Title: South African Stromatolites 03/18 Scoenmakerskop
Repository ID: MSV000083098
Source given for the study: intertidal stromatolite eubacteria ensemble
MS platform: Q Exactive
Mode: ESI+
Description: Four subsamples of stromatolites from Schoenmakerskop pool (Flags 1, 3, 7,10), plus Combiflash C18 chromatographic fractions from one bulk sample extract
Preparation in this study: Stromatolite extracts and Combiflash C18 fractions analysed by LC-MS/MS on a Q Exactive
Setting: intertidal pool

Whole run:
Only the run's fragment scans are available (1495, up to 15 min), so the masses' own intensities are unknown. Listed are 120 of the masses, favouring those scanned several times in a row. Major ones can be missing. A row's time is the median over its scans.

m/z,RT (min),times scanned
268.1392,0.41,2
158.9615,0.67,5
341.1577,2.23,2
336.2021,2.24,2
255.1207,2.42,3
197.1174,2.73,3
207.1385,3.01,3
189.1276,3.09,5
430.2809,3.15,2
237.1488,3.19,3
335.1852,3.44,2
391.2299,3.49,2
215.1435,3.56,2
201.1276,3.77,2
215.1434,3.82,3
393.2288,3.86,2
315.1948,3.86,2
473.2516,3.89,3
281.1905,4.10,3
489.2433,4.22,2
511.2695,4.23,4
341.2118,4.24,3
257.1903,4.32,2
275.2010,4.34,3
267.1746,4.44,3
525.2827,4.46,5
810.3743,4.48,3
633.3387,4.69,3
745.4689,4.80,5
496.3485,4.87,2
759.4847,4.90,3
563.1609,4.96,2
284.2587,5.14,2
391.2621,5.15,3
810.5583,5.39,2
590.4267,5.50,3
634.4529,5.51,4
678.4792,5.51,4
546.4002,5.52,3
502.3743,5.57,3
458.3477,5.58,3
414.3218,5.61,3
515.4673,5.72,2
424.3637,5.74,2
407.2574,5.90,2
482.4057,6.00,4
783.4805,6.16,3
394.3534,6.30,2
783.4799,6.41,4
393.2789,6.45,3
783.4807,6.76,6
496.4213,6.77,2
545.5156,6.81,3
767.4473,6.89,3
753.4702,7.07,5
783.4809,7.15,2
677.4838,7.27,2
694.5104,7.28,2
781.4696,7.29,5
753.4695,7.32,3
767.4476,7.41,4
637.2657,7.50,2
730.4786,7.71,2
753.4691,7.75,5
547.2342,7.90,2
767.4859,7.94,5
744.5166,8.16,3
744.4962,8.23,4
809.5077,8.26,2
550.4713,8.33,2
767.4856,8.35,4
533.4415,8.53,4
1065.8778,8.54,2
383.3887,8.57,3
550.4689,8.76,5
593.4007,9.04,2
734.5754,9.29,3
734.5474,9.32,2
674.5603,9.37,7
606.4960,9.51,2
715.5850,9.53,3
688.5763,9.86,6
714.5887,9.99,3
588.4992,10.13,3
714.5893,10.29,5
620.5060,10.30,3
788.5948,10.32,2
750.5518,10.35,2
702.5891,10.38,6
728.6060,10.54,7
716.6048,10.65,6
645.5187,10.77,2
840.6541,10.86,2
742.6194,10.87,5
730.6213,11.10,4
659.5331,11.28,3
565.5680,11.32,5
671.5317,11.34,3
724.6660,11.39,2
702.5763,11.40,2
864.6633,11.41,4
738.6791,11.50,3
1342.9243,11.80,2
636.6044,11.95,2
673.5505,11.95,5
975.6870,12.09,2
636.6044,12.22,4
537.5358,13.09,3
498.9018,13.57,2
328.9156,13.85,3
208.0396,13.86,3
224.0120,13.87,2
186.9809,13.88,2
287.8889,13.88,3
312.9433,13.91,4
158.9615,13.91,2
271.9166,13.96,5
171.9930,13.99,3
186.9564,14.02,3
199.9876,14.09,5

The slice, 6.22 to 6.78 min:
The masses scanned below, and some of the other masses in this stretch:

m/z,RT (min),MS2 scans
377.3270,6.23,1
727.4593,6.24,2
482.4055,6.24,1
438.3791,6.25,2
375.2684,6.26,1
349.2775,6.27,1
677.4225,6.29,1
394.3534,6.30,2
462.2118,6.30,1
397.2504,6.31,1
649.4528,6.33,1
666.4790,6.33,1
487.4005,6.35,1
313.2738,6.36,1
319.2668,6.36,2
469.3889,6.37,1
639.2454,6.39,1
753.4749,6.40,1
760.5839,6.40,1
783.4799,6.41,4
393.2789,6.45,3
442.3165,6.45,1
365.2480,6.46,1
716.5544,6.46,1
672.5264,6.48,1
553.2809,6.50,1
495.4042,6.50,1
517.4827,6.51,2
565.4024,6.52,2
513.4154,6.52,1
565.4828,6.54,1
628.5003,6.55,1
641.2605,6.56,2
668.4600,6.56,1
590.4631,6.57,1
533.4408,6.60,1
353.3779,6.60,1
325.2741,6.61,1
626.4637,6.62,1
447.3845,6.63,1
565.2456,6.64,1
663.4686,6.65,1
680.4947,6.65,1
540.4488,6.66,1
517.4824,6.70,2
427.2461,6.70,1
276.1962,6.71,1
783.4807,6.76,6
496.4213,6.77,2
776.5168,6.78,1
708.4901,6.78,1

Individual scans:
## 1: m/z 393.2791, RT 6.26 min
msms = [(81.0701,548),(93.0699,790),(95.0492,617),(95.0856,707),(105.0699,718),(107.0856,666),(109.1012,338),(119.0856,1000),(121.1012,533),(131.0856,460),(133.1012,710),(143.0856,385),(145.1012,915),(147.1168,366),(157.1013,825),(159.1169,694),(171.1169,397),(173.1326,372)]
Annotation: C27H37O2+; most likely C27H36O2 as [M+H]+. No structure assigned. Class: Prenol lipids.
Possible structures for C27H36O2 [M+H]+ (probability): 3-hydroxy-10'-apo-alpha-carotenal, CC(C=CC=O)=CC=CC=C(C)C=CC=C(C)C=CC1C(C)=CC(O)CC1(C)C (0.34) | other (0.66)
Peak assignments: m/z 81.0701 C6H9+ | m/z 93.0699 C7H9+ | m/z 95.0492 C6H7O+ | m/z 95.0856 C7H11+ | m/z 105.0699 C8H9+ | m/z 107.0856 C8H11+ | m/z 109.1012 C8H13+ | m/z 119.0856 C9H11+ | m/z 121.1012 C9H13+ | m/z 131.0856 C10H11+ | m/z 133.1012 C10H13+ | m/z 143.0856 C11H11+ | m/z 145.1012 C11H13+ | m/z 147.1168 C11H15+ | m/z 157.1013 C12H13+ | m/z 159.1169 C12H15+ | m/z 171.1169 C13H15+ | m/z 173.1326 C13H17+

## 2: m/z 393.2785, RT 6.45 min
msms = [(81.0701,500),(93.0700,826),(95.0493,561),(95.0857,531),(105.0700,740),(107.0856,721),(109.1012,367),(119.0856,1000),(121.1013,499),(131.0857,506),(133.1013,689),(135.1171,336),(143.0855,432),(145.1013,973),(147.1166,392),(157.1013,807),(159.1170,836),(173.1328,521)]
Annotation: C27H37O2+; most likely C27H36O2 as [M+H]+. No structure assigned. Class: Prenol lipids.
Possible structures for C27H36O2 [M+H]+ (probability): 3-hydroxy-10'-apo-alpha-carotenal, CC(C=CC=O)=CC=CC=C(C)C=CC=C(C)C=CC1C(C)=CC(O)CC1(C)C (0.34) | other (0.66)
Peak assignments: m/z 81.0701 C6H9+ | m/z 93.0700 C7H9+ | m/z 95.0493 C6H7O+ | m/z 95.0857 C7H11+ | m/z 105.0700 C8H9+ | m/z 107.0856 C8H11+ | m/z 109.1012 C8H13+ | m/z 119.0856 C9H11+ | m/z 121.1013 C9H13+ | m/z 131.0857 C10H11+ | m/z 133.1013 C10H13+ | m/z 135.1171 C10H15+ | m/z 143.0855 C11H11+ | m/z 145.1013 C11H13+ | m/z 147.1166 C11H15+ | m/z 157.1013 C12H13+ | m/z 159.1170 C12H15+ | m/z 173.1328 C13H17+

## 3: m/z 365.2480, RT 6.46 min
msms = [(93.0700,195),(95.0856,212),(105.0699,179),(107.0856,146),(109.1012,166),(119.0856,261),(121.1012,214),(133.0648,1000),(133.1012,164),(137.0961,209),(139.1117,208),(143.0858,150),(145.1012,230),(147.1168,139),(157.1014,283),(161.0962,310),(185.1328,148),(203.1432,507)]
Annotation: C25H33O2+; most likely C25H32O2 as [M+H]+. No structure assigned. Class: Prenol lipids.
Possible structures for C25H32O2 [M+H]+ (probability): CC(C=O)=CC=CC=C(C)C=CC=C(C)C=CC1=C(C)C(=O)CCC1(C)C (in silico) (0.09) | CC(C=CC1=C(O)CCCC1(C)C)=CC=CC(C)=Cc1ccc(O)c(C)c1 (0.04) | other (0.87)
Peak assignments: m/z 93.0700 C7H9+ | m/z 95.0856 C7H11+ | m/z 105.0699 C8H9+ | m/z 107.0856 C8H11+ | m/z 109.1012 C8H13+ | m/z 119.0856 C9H11+ | m/z 121.1012 C9H13+ | m/z 133.0648 C9H9O+ | m/z 133.1012 C10H13+ | m/z 137.0961 C9H13O+ | m/z 139.1117 C9H15O+ | m/z 143.0858 C11H11+ | m/z 145.1012 C11H13+ | m/z 147.1168 C11H15+ | m/z 157.1014 C12H13+ | m/z 161.0962 C11H13O+ | m/z 185.1328 C14H17+ | m/z 203.1432 C14H19O+

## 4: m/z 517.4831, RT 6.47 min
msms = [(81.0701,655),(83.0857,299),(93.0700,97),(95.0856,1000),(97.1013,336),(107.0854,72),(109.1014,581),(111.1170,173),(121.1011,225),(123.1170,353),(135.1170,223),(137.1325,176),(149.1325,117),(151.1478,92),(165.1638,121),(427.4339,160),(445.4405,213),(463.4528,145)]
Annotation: C31H65O5+; most likely C31H64O5 as [M+H]+. No structure assigned. Class: Fatty Acyls.
Peak assignments: m/z 81.0701 C6H9+ | m/z 83.0857 C6H11+ | m/z 93.0700 C7H9+ | m/z 95.0856 C7H11+ | m/z 97.1013 C7H13+ | m/z 107.0854 C8H11+ | m/z 109.1014 C8H13+ | m/z 111.1170 C8H15+ | m/z 121.1011 C9H13+ | m/z 123.1170 C9H15+ | m/z 135.1170 C10H15+ | m/z 137.1325 C10H17+ | m/z 149.1325 C11H17+ | m/z 151.1478 C11H19+ | m/z 165.1638 C12H21+ | m/z 445.4405 C31H57O+ | m/z 463.4528 C31H59O2+

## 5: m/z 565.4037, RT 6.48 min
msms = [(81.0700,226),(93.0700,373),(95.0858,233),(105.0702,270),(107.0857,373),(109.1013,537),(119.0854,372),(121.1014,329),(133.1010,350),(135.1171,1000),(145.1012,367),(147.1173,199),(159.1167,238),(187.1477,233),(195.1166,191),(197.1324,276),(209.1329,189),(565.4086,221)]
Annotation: The ion is C40H53O2+. Class: Prenol lipids.
Possible structures for C40H52O2 [M+H]+ (probability): CC(C#CC1=C(C)CC(O)CC1(C)C)=CC=CC(C)=CC=CC=C(C)C=CC=C(C)C#CC1C(C)=CC(O)CC1(C)C (0.12) | other (0.88)
Peak assignments: m/z 81.0700 C6H9+ | m/z 93.0700 C7H9+ | m/z 95.0858 C7H11+ | m/z 105.0702 C8H9+ | m/z 107.0857 C8H11+ | m/z 109.1013 C8H13+ | m/z 119.0854 C9H11+ | m/z 121.1014 C9H13+ | m/z 133.1010 C10H13+ | m/z 135.1171 C10H15+ | m/z 145.1012 C11H13+ | m/z 147.1173 C11H15+ | m/z 159.1167 C12H15+ | m/z 187.1477 C14H19+ | m/z 195.1166 C15H15+ | m/z 197.1324 C15H17+ | m/z 209.1329 C16H17+ | m/z 565.4086 C40H53O2+ (precursor)

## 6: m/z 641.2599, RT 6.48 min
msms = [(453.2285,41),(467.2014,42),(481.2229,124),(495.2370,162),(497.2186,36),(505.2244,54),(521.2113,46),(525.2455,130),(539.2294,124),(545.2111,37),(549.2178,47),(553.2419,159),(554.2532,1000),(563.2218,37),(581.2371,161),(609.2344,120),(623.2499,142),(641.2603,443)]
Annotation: C35H37N4O8+; most likely C35H36N4O8 as [M+H]+. No structure assigned. Class: Tetrapyrroles and derivatives.
Peak assignments: m/z 539.2294 C31H31N4O5+ | m/z 554.2532 C34H36NO6+ | m/z 609.2344 C34H33N4O7+ | m/z 623.2499 C35H35N4O7+ | m/z 641.2603 C35H37N4O8+ (precursor)

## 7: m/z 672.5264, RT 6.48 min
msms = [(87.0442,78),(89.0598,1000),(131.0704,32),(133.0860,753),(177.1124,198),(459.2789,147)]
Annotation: C34H74NO11+; most likely C34H70O11 as [M+NH4]+. No structure assigned. Class: Organooxygen compounds.
Possible structures for C34H70O11 [M+NH4]+ (probability): CCCCCCCCCCCCCCOCCOCCOCCOCCOCCOCCOCCOCCOCCOCCO (0.28) | CCCCCCCCCCCCC(C)OCCOCCOCCOCCOCCOCCOCCOCCOCCOCCO (in silico) (0.05) | other (0.67)
Peak assignments: m/z 87.0442 C4H7O2+ | m/z 89.0598 C4H9O2+ | m/z 133.0860 C6H13O3+ | m/z 177.1124 C8H17O4+ | m/z 459.2789 C20H43O11+

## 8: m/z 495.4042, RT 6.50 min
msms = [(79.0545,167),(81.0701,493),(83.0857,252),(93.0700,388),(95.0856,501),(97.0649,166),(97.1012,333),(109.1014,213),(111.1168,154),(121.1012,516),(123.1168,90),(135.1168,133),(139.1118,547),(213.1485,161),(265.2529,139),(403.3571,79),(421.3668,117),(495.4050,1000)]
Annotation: Ion formula probably C30H55O5+.
Peak assignments: m/z 79.0545 C6H7+ | m/z 81.0701 C6H9+ | m/z 83.0857 C6H11+ | m/z 93.0700 C7H9+ | m/z 95.0856 C7H11+ | m/z 97.0649 C6H9O+ | m/z 97.1012 C7H13+ | m/z 109.1014 C8H13+ | m/z 111.1168 C8H15+ | m/z 121.1012 C9H13+ | m/z 123.1168 C9H15+ | m/z 135.1168 C10H15+ | m/z 139.1118 C9H15O+ | m/z 213.1485 C12H21O3+ | m/z 265.2529 C18H33O+ | m/z 403.3571 C27H47O2+ | m/z 421.3668 C27H49O3+ | m/z 495.4050 C30H55O5+ (precursor)

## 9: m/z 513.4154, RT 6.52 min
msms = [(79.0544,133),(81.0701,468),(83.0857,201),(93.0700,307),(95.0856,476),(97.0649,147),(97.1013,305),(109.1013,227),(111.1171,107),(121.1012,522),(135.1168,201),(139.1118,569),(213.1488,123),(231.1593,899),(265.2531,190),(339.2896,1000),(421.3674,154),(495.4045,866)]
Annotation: C30H57O6+; most likely C30H56O6 as [M+H]+. No structure assigned.
Peak assignments: m/z 79.0544 C6H7+ | m/z 81.0701 C6H9+ | m/z 83.0857 C6H11+ | m/z 93.0700 C7H9+ | m/z 95.0856 C7H11+ | m/z 97.0649 C6H9O+ | m/z 97.1013 C7H13+ | m/z 109.1013 C8H13+ | m/z 111.1171 C8H15+ | m/z 121.1012 C9H13+ | m/z 135.1168 C10H15+ | m/z 139.1118 C9H15O+ | m/z 213.1488 C12H21O3+ | m/z 231.1593 C12H23O4+ | m/z 265.2531 C18H33O+ | m/z 339.2896 C21H39O3+ | m/z 421.3674 C27H49O3+ | m/z 495.4045 C30H55O5+

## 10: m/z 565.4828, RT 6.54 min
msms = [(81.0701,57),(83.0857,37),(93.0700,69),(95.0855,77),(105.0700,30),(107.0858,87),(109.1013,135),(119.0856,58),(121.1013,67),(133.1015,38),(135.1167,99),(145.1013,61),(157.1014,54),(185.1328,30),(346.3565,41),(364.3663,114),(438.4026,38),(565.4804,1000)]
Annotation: Ion formula probably C33H66NaO5+. Another ion of the same compound would help confirm this.
Peak assignments: m/z 81.0701 C6H9+ | m/z 83.0857 C6H11+ | m/z 93.0700 C7H9+ | m/z 95.0855 C7H11+ | m/z 105.0700 C8H9+ | m/z 107.0858 C8H11+ | m/z 109.1013 C8H13+ | m/z 119.0856 C9H11+ | m/z 121.1013 C9H13+ | m/z 133.1015 C10H13+ | m/z 135.1167 C10H15+ | m/z 145.1013 C11H13+ | m/z 157.1014 C12H13+ | m/z 185.1328 C14H17+ | m/z 565.4804 C33H66NaO5+ (precursor)

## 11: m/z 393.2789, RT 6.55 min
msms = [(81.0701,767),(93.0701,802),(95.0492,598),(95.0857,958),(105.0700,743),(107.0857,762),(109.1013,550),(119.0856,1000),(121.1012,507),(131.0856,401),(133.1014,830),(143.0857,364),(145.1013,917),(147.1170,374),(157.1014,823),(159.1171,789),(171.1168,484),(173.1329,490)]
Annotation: C27H37O2+; most likely C27H36O2 as [M+H]+. No structure assigned.
Possible structures for C27H36O2 [M+H]+ (probability): 3-hydroxy-10'-apo-alpha-carotenal, CC(C=CC=O)=CC=CC=C(C)C=CC=C(C)C=CC1C(C)=CC(O)CC1(C)C (0.34) | other (0.66)
Peak assignments: m/z 81.0701 C6H9+ | m/z 93.0701 C7H9+ | m/z 95.0492 C6H7O+ | m/z 95.0857 C7H11+ | m/z 105.0700 C8H9+ | m/z 107.0857 C8H11+ | m/z 109.1013 C8H13+ | m/z 119.0856 C9H11+ | m/z 121.1012 C9H13+ | m/z 131.0856 C10H11+ | m/z 133.1014 C10H13+ | m/z 143.0857 C11H11+ | m/z 145.1013 C11H13+ | m/z 147.1170 C11H15+ | m/z 157.1014 C12H13+ | m/z 159.1171 C12H15+ | m/z 171.1168 C13H15+ | m/z 173.1329 C13H17+

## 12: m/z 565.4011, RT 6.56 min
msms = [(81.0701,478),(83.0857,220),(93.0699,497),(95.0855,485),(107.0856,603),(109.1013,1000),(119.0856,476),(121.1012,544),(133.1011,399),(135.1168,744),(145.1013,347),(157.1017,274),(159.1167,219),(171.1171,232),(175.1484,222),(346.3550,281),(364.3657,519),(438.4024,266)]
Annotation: The ion is C40H53O2+. Class: Prenol lipids.
Possible structures for C40H52O2 [M+H]+ (probability): CC(C#CC1=C(C)CC(O)CC1(C)C)=CC=CC(C)=CC=CC=C(C)C=CC=C(C)C#CC1C(C)=CC(O)CC1(C)C (0.12) | other (0.88)
Peak assignments: m/z 81.0701 C6H9+ | m/z 83.0857 C6H11+ | m/z 93.0699 C7H9+ | m/z 95.0855 C7H11+ | m/z 107.0856 C8H11+ | m/z 109.1013 C8H13+ | m/z 119.0856 C9H11+ | m/z 121.1012 C9H13+ | m/z 133.1011 C10H13+ | m/z 135.1168 C10H15+ | m/z 145.1013 C11H13+ | m/z 157.1017 C12H13+ | m/z 159.1167 C12H15+ | m/z 171.1171 C13H15+ | m/z 175.1484 C13H19+

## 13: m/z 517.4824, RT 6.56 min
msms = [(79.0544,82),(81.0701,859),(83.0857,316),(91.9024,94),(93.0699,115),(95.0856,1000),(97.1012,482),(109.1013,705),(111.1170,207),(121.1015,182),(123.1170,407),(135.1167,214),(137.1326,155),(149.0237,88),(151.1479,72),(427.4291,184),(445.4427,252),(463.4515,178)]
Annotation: C31H65O5+; most likely C31H64O5 as [M+H]+. No structure assigned. Class: Fatty Acyls.
Peak assignments: m/z 79.0544 C6H7+ | m/z 81.0701 C6H9+ | m/z 83.0857 C6H11+ | m/z 93.0699 C7H9+ | m/z 95.0856 C7H11+ | m/z 97.1012 C7H13+ | m/z 109.1013 C8H13+ | m/z 111.1170 C8H15+ | m/z 121.1015 C9H13+ | m/z 123.1170 C9H15+ | m/z 135.1167 C10H15+ | m/z 137.1326 C10H17+ | m/z 151.1479 C11H19+ | m/z 427.4291 C31H55+ | m/z 463.4515 C31H59O2+

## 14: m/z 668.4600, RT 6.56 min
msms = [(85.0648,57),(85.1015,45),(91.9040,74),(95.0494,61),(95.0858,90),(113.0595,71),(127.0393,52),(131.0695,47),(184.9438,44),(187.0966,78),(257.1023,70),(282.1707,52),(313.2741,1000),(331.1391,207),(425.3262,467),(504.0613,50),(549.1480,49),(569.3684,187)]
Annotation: Low-mass fragments fit 127.0393 C6H7O3+, 113.0595 C6H9O2+, 95.0858 C7H11+, 95.0494 C6H7O+, 85.0648 C5H9O+.

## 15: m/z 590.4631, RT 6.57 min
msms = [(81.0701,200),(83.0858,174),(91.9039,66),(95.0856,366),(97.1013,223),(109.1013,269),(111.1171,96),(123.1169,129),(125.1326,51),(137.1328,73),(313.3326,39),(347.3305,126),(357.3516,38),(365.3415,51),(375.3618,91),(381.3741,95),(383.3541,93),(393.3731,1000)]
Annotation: Low-mass fragments fit 137.1328 C10H17+, 125.1326 C9H17+, 123.1169 C9H15+, 111.1171 C8H15+, 109.1013 C8H13+, 97.1013 C7H13+, 95.0856 C7H11+, 83.0858 C6H11+, 81.0701 C6H9+.

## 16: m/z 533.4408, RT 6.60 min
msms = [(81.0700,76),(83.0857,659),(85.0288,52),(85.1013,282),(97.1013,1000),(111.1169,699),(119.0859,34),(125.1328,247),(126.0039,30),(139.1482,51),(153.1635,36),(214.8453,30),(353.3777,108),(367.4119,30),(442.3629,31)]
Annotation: Mass differences fit C6H12O6 to 353.3777. Ranked ion formulas (unconfirmed): C30H61O7+, score 0.84. Top candidate: [M+H]+ of C30H60O7. Under C30H61O7+: fragments: 353.3777 C24H49O+, 139.1482 C10H19+, 125.1328 C9H17+, 111.1169 C8H15+, 97.1013 C7H13+, 85.1013 C6H13+, 85.0288 C4H5O2+, 83.0857 C6H11+, 81.0700 C6H9+.

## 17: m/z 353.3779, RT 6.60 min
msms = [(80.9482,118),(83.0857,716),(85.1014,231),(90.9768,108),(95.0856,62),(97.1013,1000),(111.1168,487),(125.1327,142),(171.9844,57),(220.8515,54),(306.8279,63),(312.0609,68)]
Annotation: C24H49O+; most likely C24H48O as [M+H]+. No structure assigned. Class: Fatty Acyls.
Peak assignments: m/z 83.0857 C6H11+ | m/z 85.1014 C6H13+ | m/z 95.0856 C7H11+ | m/z 97.1013 C7H13+ | m/z 111.1168 C8H15+ | m/z 125.1327 C9H17+

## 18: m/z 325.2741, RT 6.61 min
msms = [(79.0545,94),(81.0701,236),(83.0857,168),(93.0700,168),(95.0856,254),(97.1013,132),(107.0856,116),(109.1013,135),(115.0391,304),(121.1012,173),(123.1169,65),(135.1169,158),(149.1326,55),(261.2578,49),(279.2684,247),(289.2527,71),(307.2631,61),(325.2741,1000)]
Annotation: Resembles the [M+H]+ spectrum of FA 20:2 (m/z 309.2788); the precursor differs by +O. Ion C20H37O3+, neutral C20H36O3. Treat the relationship as a lead only.
Peak assignments: m/z 79.0545 C6H7+ | m/z 81.0701 C6H9+ | m/z 83.0857 C6H11+ | m/z 93.0700 C7H9+ | m/z 95.0856 C7H11+ | m/z 97.1013 C7H13+ | m/z 107.0856 C8H11+ | m/z 109.1013 C8H13+ | m/z 121.1012 C9H13+ | m/z 123.1169 C9H15+ | m/z 135.1169 C10H15+ | m/z 149.1326 C11H17+ | m/z 289.2527 C20H33O+ | m/z 307.2631 C20H35O2+ | m/z 325.2741 C20H37O3+ (precursor)

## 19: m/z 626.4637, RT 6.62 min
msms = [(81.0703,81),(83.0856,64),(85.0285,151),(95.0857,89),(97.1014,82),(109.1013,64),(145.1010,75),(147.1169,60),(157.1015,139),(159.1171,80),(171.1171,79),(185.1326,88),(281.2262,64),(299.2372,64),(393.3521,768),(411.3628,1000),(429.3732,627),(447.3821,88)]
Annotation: C35H64NO8+; most likely C35H60O8 as [M+NH4]+. No structure assigned. Much of the strong signal is not assigned to this ion.

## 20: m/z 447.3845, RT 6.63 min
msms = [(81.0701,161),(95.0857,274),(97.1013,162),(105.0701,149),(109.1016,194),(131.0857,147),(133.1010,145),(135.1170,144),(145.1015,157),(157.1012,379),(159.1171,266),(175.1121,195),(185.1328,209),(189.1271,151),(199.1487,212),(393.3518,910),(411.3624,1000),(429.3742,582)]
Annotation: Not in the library, but it fragments like cholestan-6-oxo-3,5-diol (LMST01010126) (CC(C)CCCC(C)C1CCC2C3CC(=O)C4(O)CC(O)CCC4(C)C3CCC12C) offset by +28.0313 = +C2H4. Likely C29H50O3, observed as [M+H]+. The link is tentative.
Peak assignments: m/z 81.0701 C6H9+ | m/z 95.0857 C7H11+ | m/z 97.1013 C7H13+ | m/z 105.0701 C8H9+ | m/z 109.1016 C8H13+ | m/z 131.0857 C10H11+ | m/z 133.1010 C10H13+ | m/z 135.1170 C10H15+ | m/z 145.1015 C11H13+ | m/z 157.1012 C12H13+ | m/z 159.1171 C12H15+ | m/z 175.1121 C12H15O+ | m/z 185.1328 C14H17+ | m/z 189.1271 C13H17O+ | m/z 199.1487 C15H19+ | m/z 393.3518 C29H45+ | m/z 411.3624 C29H47O+ | m/z 429.3742 C29H49O2+

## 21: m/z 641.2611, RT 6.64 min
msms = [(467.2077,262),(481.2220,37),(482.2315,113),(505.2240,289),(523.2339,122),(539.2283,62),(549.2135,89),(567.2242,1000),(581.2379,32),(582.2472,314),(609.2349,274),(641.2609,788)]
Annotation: C35H37N4O8+; most likely C35H36N4O8 as [M+H]+. No structure assigned. Class: Tetrapyrroles and derivatives. A better scan would help confirm this.
Peak assignments: m/z 539.2283 C31H31N4O5+ | m/z 549.2135 C32H29N4O5+ | m/z 567.2242 C32H31N4O6+ | m/z 609.2349 C34H33N4O7+ | m/z 641.2609 C35H37N4O8+ (precursor)

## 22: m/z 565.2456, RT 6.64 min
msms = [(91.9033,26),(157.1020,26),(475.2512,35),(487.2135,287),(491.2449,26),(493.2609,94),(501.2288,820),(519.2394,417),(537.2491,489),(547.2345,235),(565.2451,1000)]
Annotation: Ion formula probably C33H33N4O5+.
Peak assignments: m/z 475.2512 C31H31N4O+ | m/z 487.2135 C31H27N4O2+ | m/z 493.2609 C31H33N4O2+ | m/z 501.2288 C32H29N4O2+ | m/z 519.2394 C32H31N4O3+ | m/z 537.2491 C32H33N4O4+ | m/z 547.2345 C33H31N4O4+ | m/z 565.2451 C33H33N4O5+ (precursor)

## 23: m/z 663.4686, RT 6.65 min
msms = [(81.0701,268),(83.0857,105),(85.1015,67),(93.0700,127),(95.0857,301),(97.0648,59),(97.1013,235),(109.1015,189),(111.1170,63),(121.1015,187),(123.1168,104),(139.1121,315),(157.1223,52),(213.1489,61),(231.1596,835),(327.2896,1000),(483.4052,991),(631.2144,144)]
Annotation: Mass differences fit C6H12O6 to 483.4052. Ranked ion formulas (unconfirmed): C35H67O11+, score 0.75. Top candidate: [M+H]+ of C35H66O11. Under C35H67O11+: fragments: 483.4052 C29H55O5+, 327.2896 C20H39O3+, 231.1596 C12H23O4+, 213.1489 C12H21O3+, 157.1223 C9H17O2+, 139.1121 C9H15O+, 123.1168 C9H15+, 121.1015 C9H13+, 111.1170 C8H15+, 109.1015 C8H13+, 97.1013 C7H13+, 97.0648 C6H9O+, 95.0857 C7H11+, 93.0700 C7H9+, 85.1015 C6H13+, 83.0857 C6H11+, 81.0701 C6H9+.

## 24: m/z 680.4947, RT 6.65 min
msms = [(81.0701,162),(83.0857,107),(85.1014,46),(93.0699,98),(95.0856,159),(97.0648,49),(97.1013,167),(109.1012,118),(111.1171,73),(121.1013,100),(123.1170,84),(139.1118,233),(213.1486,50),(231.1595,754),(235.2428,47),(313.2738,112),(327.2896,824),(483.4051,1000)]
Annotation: Ranked ion formulas (unconfirmed): C35H70NO11+, score 0.61. Top candidate: [M+NH4]+ of C35H66O11. Under C35H70NO11+: fragments: 483.4051 C29H55O5+, 327.2896 C20H39O3+, 313.2738 C19H37O3+, 235.2428 C17H31+, 231.1595 C12H23O4+, 213.1486 C12H21O3+, 139.1118 C9H15O+, 123.1170 C9H15+, 121.1013 C9H13+, 111.1171 C8H15+, 109.1012 C8H13+, 97.1013 C7H13+, 97.0648 C6H9O+, 95.0856 C7H11+, 93.0699 C7H9+, 85.1014 C6H13+, 83.0857 C6H11+, 81.0701 C6H9+.

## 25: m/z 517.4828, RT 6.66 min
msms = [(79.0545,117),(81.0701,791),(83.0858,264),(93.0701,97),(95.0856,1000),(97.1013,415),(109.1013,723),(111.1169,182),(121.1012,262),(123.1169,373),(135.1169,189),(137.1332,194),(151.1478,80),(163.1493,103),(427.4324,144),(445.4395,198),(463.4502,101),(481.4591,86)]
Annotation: C31H65O5+; most likely C31H64O5 as [M+H]+. No structure assigned. Class: Fatty Acyls.
Peak assignments: m/z 79.0545 C6H7+ | m/z 81.0701 C6H9+ | m/z 83.0858 C6H11+ | m/z 93.0701 C7H9+ | m/z 95.0856 C7H11+ | m/z 97.1013 C7H13+ | m/z 109.1013 C8H13+ | m/z 111.1169 C8H15+ | m/z 121.1012 C9H13+ | m/z 123.1169 C9H15+ | m/z 135.1169 C10H15+ | m/z 137.1332 C10H17+ | m/z 151.1478 C11H19+ | m/z 163.1493 C12H19+ | m/z 445.4395 C31H57O+ | m/z 463.4502 C31H59O2+

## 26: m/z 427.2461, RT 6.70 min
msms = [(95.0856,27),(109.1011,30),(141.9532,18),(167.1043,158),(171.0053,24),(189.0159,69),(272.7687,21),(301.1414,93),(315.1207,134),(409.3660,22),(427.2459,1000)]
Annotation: C24H36NaO5+; most likely C24H36O5 as [M+Na]+. No structure assigned. Class: Benzene and substituted derivatives.
Possible structures for C24H36O5 [M+Na]+ (probability): CCCCC(CC)COC(=O)c1ccccc1C(=O)OCC(CC)CCC(C)=O (in silico) (0.08) | 2-O-octanoyl 1-O-octyl benzene-1,2-dicarboxylate, CCCCCCCCOC(=O)c1ccccc1C(=O)OC(=O)CCCCCCC (0.05) | other (0.87)
Peak assignments: m/z 95.0856 C7H11+ | m/z 109.1011 C8H13+ | m/z 167.1043 C8H16NaO2+ | m/z 189.0159 C8H6NaO4+ | m/z 301.1414 C16H22NaO4+ | m/z 315.1207 C16H20NaO5+ | m/z 427.2459 C24H36NaO5+ (precursor)

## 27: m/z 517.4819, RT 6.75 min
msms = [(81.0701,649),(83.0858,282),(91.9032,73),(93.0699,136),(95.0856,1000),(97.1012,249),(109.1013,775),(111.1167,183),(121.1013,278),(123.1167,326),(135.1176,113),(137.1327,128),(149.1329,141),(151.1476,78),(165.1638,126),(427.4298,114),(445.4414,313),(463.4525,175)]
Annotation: C31H65O5+; most likely C31H64O5 as [M+H]+. No structure assigned. Class: Fatty Acyls.
Peak assignments: m/z 81.0701 C6H9+ | m/z 83.0858 C6H11+ | m/z 93.0699 C7H9+ | m/z 95.0856 C7H11+ | m/z 97.1012 C7H13+ | m/z 109.1013 C8H13+ | m/z 111.1167 C8H15+ | m/z 121.1013 C9H13+ | m/z 123.1167 C9H15+ | m/z 135.1176 C10H15+ | m/z 137.1327 C10H17+ | m/z 149.1329 C11H17+ | m/z 151.1476 C11H19+ | m/z 165.1638 C12H21+ | m/z 427.4298 C31H55+ | m/z 445.4414 C31H57O+ | m/z 463.4525 C31H59O2+

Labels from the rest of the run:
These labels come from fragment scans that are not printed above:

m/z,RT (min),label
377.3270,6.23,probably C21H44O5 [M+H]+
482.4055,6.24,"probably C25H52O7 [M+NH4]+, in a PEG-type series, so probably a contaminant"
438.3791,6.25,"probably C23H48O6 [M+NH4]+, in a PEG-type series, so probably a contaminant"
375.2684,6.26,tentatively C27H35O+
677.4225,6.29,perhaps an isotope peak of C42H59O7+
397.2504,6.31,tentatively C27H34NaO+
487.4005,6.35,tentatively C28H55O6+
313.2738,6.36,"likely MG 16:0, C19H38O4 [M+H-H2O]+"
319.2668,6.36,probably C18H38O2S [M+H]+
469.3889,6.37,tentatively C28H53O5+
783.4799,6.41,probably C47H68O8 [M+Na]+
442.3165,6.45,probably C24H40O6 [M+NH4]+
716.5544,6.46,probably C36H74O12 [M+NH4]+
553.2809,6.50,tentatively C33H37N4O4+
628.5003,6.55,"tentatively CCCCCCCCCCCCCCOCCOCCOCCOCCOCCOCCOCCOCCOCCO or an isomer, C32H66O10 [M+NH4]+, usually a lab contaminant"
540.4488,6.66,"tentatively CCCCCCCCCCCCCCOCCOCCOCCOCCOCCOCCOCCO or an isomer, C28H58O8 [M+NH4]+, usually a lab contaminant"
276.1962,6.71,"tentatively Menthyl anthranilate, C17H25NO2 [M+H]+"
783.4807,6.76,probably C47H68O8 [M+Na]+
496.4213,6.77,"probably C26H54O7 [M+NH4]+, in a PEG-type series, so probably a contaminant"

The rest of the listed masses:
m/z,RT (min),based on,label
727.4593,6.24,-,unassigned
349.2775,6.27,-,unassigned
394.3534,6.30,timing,probably [M+NH4]+ of the molecule that gives 377.3270 (C21H44O5)
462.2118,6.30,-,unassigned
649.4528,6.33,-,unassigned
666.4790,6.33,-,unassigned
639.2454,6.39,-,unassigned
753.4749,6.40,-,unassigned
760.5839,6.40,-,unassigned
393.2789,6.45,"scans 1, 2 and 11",probably C27H36O2 [M+H]+
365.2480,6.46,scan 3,probably C25H32O2 [M+H]+
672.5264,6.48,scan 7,probably C34H70O11 [M+NH4]+
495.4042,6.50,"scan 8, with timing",probably [M+H-H2O]+ of the molecule that gives 513.4154 (C30H56O6)
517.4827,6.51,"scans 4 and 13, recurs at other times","probably C31H64O5 [M+H]+ (perhaps background, or a peak's tail)"
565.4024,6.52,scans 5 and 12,C40H53O2+
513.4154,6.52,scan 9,probably C30H56O6 [M+H]+
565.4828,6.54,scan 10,tentatively C33H66NaO5+
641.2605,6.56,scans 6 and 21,probably C35H36N4O8 [M+H]+
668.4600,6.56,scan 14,unassigned
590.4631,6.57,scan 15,unassigned
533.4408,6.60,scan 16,unassigned
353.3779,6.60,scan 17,probably C24H48O [M+H]+
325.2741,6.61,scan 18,probably C20H36O3 [M+H]+
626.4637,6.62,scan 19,probably C35H60O8 [M+NH4]+ (the spectrum may be mixed)
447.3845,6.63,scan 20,probably C29H50O3 [M+H]+
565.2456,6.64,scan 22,tentatively C33H33N4O5+
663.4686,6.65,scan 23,unassigned
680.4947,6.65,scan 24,unassigned
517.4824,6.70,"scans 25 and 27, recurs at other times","probably C31H64O5 [M+H]+ (perhaps background, or a peak's tail)"
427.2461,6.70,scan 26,probably C24H36O5 [M+Na]+
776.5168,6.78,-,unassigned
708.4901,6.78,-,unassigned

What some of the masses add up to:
- At 6.23 min, 2 masses probably come from one molecule, C21H44O5: 377.3270 [M+H]+ and 394.3534 [M+NH4]+.
- At 6.52 min, 2 masses probably come from one molecule, C30H56O6: 513.4154 [M+H]+ and 495.4042 [M+H-H2O]+.